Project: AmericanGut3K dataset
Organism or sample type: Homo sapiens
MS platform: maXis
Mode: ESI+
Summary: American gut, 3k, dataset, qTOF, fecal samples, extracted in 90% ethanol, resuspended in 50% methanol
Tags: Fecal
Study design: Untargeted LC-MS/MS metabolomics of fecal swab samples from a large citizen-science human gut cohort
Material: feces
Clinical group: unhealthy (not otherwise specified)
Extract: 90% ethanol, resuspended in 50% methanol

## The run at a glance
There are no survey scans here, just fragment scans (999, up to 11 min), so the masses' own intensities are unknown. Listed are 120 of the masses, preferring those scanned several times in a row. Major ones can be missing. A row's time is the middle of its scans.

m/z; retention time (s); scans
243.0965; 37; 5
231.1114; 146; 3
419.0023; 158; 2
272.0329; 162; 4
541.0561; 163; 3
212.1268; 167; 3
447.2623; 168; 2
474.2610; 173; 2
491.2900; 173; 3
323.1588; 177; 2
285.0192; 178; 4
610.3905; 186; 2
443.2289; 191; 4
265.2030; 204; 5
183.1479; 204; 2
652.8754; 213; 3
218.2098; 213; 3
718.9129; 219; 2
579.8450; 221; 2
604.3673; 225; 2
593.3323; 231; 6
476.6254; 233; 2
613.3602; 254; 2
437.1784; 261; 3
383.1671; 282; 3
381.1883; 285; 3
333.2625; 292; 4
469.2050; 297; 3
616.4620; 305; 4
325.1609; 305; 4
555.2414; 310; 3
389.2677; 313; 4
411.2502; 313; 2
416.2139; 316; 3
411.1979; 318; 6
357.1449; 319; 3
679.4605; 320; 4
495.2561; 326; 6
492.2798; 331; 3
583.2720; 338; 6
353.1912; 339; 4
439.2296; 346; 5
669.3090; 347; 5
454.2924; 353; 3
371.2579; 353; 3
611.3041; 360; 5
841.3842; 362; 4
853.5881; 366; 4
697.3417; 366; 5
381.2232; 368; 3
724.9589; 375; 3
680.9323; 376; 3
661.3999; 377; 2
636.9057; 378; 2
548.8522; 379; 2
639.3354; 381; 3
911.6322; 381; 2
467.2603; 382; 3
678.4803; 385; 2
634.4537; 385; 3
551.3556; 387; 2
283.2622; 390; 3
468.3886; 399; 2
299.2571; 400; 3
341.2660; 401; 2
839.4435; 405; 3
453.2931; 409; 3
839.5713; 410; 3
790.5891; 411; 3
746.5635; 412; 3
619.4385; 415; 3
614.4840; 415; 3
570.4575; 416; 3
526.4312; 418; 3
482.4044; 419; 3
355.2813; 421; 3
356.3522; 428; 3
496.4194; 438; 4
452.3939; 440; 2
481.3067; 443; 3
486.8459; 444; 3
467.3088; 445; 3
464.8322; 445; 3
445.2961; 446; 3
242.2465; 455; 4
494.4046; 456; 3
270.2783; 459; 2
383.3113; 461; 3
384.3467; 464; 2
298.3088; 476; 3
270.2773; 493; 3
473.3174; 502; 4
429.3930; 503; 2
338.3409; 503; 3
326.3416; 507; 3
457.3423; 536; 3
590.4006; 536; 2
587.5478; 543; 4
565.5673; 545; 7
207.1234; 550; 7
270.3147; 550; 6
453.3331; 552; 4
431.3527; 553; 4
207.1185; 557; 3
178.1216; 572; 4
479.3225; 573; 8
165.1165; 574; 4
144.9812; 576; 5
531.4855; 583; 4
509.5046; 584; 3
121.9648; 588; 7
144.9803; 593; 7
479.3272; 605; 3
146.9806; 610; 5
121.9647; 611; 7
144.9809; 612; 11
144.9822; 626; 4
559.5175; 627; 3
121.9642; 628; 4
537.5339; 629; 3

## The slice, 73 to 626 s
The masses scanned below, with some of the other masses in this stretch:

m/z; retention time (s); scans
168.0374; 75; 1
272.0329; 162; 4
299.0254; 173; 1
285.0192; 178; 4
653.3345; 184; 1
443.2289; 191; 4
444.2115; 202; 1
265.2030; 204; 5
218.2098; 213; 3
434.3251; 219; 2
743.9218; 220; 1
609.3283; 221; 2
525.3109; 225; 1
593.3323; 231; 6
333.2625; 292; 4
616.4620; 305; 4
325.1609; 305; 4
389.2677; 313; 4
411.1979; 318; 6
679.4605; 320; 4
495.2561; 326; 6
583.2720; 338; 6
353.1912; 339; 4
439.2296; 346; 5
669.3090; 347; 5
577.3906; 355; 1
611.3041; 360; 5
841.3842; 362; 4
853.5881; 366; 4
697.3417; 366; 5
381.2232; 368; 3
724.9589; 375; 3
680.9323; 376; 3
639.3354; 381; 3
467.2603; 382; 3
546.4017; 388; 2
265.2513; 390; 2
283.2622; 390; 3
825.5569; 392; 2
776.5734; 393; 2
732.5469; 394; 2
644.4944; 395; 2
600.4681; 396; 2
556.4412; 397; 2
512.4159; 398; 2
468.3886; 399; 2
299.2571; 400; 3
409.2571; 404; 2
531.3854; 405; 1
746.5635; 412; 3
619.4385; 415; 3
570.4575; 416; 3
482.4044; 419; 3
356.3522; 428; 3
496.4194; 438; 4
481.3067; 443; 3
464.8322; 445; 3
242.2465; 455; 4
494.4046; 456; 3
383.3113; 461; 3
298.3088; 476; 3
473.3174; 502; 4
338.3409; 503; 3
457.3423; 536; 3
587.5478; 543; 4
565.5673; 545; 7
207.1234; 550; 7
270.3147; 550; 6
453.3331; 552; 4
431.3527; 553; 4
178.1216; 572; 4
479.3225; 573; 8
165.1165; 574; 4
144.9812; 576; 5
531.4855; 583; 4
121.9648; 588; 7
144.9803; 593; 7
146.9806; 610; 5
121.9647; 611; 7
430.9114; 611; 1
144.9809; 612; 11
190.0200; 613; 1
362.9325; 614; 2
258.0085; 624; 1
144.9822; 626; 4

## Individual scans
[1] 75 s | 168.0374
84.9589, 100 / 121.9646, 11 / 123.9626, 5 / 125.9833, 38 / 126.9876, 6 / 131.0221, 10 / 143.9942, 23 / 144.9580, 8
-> Likely inorganic or metal-containing ion.

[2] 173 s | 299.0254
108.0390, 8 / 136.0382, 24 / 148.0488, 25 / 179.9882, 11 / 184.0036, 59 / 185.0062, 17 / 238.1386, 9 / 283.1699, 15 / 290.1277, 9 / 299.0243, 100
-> Tentative composition C10H11N4O3S2+. A better scan would help confirm this.

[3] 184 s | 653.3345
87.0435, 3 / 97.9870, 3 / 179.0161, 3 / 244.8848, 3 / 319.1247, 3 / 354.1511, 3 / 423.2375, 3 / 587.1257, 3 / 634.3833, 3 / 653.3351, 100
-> Tentative composition C28H54NaO15+. This ion alone may not settle the call.

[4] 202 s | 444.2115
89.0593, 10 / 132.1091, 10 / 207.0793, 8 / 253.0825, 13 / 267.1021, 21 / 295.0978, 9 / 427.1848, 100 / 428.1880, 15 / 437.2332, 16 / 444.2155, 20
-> Mass differences fit NH3 to 427.1848. Formula candidates: C23H30N3O6+, score 0.64. Assuming C23H30N3O6+: fragments: 427.1848 C23H27N2O6+, 267.1021 C17H15O3+, 253.0825 C11H13N2O5+, 207.0793 C15H11O+. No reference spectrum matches.

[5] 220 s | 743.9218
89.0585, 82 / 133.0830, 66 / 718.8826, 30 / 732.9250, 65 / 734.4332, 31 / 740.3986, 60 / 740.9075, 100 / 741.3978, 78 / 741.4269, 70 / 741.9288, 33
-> By mass alone: 89.0585 C4H9O2+. No confident formula. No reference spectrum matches.

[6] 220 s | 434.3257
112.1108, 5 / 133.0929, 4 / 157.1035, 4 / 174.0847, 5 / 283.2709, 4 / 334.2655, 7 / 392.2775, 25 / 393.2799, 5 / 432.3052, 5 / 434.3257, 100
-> Mass differences fit C3H6 to 392.2775. No confident formula. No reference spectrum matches.

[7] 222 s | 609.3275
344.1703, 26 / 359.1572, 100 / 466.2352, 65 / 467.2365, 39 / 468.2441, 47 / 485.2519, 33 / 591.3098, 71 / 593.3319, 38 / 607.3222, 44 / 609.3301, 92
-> Ion C33H45N4O7+, likely [M+H]+ of C33H44N4O7; structure open. Class: Tetrapyrroles and derivatives. A better scan would help confirm this.
Annotated peaks: 344.1703 C16H26NO7+ | 485.2519 C28H37O7+ | 609.3301 C33H45N4O7+ (precursor)

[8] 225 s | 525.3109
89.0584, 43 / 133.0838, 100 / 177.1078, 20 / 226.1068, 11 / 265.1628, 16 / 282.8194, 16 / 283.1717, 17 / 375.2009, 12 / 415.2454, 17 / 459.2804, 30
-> No confident formula. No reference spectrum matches.

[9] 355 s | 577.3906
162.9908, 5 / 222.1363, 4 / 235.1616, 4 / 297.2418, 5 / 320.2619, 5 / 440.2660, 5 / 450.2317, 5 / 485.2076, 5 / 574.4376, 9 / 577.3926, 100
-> Tentative composition C28H58NaO10+. This ion alone may not settle the call.

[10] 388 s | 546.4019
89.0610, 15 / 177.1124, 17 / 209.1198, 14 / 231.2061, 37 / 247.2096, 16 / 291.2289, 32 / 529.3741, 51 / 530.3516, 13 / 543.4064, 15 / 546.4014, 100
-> The ion is C29H56NO8+. A better scan would help confirm this.

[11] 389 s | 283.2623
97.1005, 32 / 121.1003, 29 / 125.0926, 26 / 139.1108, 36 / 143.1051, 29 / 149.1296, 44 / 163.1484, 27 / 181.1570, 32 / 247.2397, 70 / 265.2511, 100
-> The ion is C18H35O2+. A better scan would help confirm this.

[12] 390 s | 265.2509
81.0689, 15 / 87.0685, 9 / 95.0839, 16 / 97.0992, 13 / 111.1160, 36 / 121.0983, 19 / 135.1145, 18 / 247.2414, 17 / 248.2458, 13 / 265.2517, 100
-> The ion is C18H33O+. A better scan would help confirm this.

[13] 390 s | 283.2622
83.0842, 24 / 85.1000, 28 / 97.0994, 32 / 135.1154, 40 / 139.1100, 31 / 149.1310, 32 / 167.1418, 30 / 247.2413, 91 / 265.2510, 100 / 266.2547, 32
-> The ion is C18H35O2+. A better scan would help confirm this.
Annotated peaks: 85.1000 C6H13+ | 167.1418 C11H19O+ | 247.2413 C18H31+ | 265.2510 C18H33O+

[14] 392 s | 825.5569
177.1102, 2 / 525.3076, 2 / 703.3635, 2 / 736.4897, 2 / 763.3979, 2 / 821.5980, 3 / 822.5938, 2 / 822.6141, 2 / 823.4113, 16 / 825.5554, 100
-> Tentative composition C40H82NaO15+. This ion alone may not settle the call.

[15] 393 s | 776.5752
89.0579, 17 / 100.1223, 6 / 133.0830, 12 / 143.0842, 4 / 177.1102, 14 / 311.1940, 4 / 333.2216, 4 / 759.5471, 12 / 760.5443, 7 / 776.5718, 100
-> The ion is C38H82NO14+. A better scan would help confirm this.

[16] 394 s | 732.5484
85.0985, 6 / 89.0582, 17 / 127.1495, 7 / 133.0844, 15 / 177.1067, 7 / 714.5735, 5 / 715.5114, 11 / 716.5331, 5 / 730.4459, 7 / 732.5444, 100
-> Tentative composition C36H78NO13+. A better scan would help confirm this.

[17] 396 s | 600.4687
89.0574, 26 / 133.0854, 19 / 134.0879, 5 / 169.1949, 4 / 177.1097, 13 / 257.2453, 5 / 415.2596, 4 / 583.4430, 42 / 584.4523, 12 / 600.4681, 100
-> Tentatively Polidocanol, CCCCCCCCCCCCOCCOCCOCCOCCOCCOCCOCCOCCOCCO or a related isomer (C30H62O10, [M+NH4]+). A better scan would help confirm this.
Annotated peaks: 133.0854 C6H13O3+ | 169.1949 C12H25+ | 257.2453 C16H33O2+ | 583.4430 C30H63O10+ | 600.4681 C30H66NO10+ (precursor)

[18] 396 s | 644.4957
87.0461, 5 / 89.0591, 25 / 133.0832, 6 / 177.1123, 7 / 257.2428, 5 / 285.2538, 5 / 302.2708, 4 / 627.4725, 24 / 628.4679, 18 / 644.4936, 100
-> Tentative composition C32H70NO11+. A better scan would help confirm this.

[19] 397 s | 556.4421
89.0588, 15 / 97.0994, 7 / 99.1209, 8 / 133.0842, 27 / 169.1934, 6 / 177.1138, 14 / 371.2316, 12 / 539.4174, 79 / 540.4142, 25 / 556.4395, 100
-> Ion C28H62NO9+, likely [M+NH4]+ of C28H58O9; structure open. A better scan would help confirm this.
Annotated peaks: 89.0588 C4H9O2+ | 177.1138 C11H15NO+• | 539.4174 C28H59O9+ | 556.4395 C28H62NO9+ (precursor)
Chance of each structure for C28H58O9 [M+NH4]+: Octaethylene glycol monododecyl ether, CCCCCCCCCCCCOCCOCCOCCOCCOCCOCCOCCOCCO, p=0.42 | CCCCCCOCCOCCOCCOCCOCCOCCOCCOCCOCCCCCC, p=0.03 | other, p=0.55

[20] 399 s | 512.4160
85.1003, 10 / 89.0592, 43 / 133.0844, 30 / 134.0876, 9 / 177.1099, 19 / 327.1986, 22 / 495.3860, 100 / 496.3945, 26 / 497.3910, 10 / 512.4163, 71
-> Ion C26H58NO8+, likely [M+NH4]+ of C26H54O8; structure open. A better scan would help confirm this.
Annotated peaks: 85.1003 C6H13+ | 89.0592 C4H9O2+ | 327.1986 C14H31O8+ | 495.3860 C26H55O8+ | 512.4163 C26H58NO8+ (precursor)
Chance of each structure for C26H54O8 [M+NH4]+: Dodecylheptaglycol, CCCCCCCCCCCCOCCOCCOCCOCCOCCOCCOCCO, p=0.24 | other, p=0.76

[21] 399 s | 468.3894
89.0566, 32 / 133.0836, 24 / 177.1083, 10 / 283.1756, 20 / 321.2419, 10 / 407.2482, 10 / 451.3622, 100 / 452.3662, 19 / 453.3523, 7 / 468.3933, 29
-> Ion C24H54NO7+, likely [M+NH4]+ of C24H50O7; structure open. A better scan would help confirm this.
Annotated peaks: 283.1756 C12H27O7+ | 451.3622 C24H51O7+ | 468.3933 C24H54NO7+ (precursor)
Chance of each structure for C24H50O7 [M+NH4]+: Hexaethylene glycol monododecyl ether, CCCCCCCCCCCCOCCOCCOCCOCCOCCOCCO, p=0.27 | other, p=0.73

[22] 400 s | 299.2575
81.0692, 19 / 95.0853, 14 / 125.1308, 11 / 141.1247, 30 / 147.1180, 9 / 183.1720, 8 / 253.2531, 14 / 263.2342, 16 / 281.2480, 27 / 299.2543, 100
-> By mass alone: 95.0853 C7H11+, 81.0692 C6H9+. No confident formula. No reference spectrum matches.

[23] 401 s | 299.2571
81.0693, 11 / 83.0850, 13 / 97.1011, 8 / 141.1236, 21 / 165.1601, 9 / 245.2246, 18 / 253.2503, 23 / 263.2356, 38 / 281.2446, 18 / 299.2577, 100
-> The ion is C18H35O3+. A better scan would help confirm this.

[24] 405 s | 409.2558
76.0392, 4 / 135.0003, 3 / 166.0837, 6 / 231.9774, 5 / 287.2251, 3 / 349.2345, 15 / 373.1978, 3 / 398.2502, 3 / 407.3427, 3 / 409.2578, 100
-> Tentative composition C21H38NaO6+. A better scan would help confirm this.

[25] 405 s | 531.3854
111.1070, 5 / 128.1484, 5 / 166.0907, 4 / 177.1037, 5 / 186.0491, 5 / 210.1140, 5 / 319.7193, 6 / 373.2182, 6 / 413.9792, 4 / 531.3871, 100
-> Tentative composition C27H56NaO8+. This ion alone may not settle the call.

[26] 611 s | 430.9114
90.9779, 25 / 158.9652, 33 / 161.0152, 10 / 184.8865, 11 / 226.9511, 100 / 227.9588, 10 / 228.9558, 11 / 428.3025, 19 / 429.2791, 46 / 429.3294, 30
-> Likely salt cluster ion. A better scan would help confirm this.

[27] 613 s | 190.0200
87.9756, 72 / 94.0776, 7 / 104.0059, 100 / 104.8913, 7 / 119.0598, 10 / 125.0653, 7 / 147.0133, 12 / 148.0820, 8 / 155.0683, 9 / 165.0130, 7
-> Mass differences fit HNCO to 147.0133. No confident formula. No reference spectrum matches.

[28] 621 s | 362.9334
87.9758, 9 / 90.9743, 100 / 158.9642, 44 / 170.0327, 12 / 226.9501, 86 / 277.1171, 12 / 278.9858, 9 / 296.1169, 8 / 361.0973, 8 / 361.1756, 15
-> Likely inorganic or metal-containing ion.

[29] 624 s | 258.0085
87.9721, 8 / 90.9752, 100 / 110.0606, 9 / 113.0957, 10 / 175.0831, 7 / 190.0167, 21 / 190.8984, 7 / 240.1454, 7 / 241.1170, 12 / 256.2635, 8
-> Likely inorganic or metal-containing ion.

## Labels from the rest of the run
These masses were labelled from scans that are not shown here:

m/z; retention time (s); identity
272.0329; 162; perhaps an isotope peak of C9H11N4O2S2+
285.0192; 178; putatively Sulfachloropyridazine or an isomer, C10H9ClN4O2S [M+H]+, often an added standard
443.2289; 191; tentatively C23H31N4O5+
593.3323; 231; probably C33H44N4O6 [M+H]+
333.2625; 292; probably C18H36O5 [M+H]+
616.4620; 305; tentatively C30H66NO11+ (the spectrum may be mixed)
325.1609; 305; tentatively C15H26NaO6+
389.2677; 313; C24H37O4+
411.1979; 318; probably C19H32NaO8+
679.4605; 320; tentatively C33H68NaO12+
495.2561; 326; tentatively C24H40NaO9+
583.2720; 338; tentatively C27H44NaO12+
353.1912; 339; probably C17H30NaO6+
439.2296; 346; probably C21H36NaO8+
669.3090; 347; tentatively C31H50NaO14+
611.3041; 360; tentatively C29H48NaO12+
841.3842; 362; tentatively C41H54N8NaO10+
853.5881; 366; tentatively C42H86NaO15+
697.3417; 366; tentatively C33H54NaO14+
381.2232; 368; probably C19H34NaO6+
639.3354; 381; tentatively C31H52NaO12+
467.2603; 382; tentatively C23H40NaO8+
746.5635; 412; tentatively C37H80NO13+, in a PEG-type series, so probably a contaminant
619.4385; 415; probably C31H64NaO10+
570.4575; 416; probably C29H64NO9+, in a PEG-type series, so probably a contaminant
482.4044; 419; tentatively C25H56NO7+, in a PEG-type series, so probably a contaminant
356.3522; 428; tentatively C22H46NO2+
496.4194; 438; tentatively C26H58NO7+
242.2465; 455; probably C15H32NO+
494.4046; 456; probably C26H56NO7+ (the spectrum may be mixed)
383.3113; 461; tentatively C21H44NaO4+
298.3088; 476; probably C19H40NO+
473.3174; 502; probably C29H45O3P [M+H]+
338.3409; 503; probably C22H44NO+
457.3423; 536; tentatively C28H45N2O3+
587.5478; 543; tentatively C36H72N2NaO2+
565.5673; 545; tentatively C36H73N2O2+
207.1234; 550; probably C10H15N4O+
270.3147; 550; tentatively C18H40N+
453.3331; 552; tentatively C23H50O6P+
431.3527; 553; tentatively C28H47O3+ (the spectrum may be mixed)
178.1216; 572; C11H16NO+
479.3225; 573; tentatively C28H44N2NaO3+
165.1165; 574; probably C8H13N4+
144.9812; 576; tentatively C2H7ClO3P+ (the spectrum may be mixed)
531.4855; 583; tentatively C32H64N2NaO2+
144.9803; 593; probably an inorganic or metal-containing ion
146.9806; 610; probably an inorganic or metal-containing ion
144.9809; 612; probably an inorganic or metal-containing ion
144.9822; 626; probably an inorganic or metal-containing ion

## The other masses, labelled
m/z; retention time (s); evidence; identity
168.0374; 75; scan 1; probably an inorganic or metal-containing ion
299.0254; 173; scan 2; tentatively C10H11N4O3S2+
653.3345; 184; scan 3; tentatively C28H54NaO15+
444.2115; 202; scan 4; unknown
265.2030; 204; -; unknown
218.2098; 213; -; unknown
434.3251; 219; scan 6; unknown
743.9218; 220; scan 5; unknown
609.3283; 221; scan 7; probably C33H44N4O7 [M+H]+
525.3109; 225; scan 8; unknown
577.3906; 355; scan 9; tentatively C28H58NaO10+
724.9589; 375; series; probably an ethoxylated polymer, in a series 44.026 Da apart in neutral mass
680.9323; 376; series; probably an ethoxylated polymer, in a series 44.026 Da apart in neutral mass
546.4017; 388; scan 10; probably C29H56NO8+, in a PEG-type series, so probably a contaminant
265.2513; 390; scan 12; probably C18H33O+
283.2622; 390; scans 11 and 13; probably C18H35O2+
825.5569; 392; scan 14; tentatively C40H82NaO15+
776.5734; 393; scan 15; probably C38H82NO14+, in a PEG-type series, so probably a contaminant
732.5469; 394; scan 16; tentatively C36H78NO13+, in a PEG-type series, so probably a contaminant
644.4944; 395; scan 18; tentatively C32H70NO11+, in a PEG-type series, so probably a contaminant
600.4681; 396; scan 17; tentatively Polidocanol or an isomer, C30H62O10 [M+NH4]+, usually a lab contaminant
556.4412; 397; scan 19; probably C28H58O9 [M+NH4]+, in a PEG-type series, so probably a contaminant
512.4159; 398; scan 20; probably C26H54O8 [M+NH4]+, in a PEG-type series, so probably a contaminant
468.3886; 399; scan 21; probably C24H50O7 [M+NH4]+, in a PEG-type series, so probably a contaminant
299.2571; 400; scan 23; probably C18H35O3+
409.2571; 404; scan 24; tentatively C21H38NaO6+
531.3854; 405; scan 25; tentatively C27H56NaO8+
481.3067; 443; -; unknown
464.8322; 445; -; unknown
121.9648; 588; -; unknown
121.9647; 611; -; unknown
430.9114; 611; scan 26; probably a salt cluster ion
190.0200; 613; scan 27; unknown
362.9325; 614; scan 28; probably an inorganic or metal-containing ion
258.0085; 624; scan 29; probably an inorganic or metal-containing ion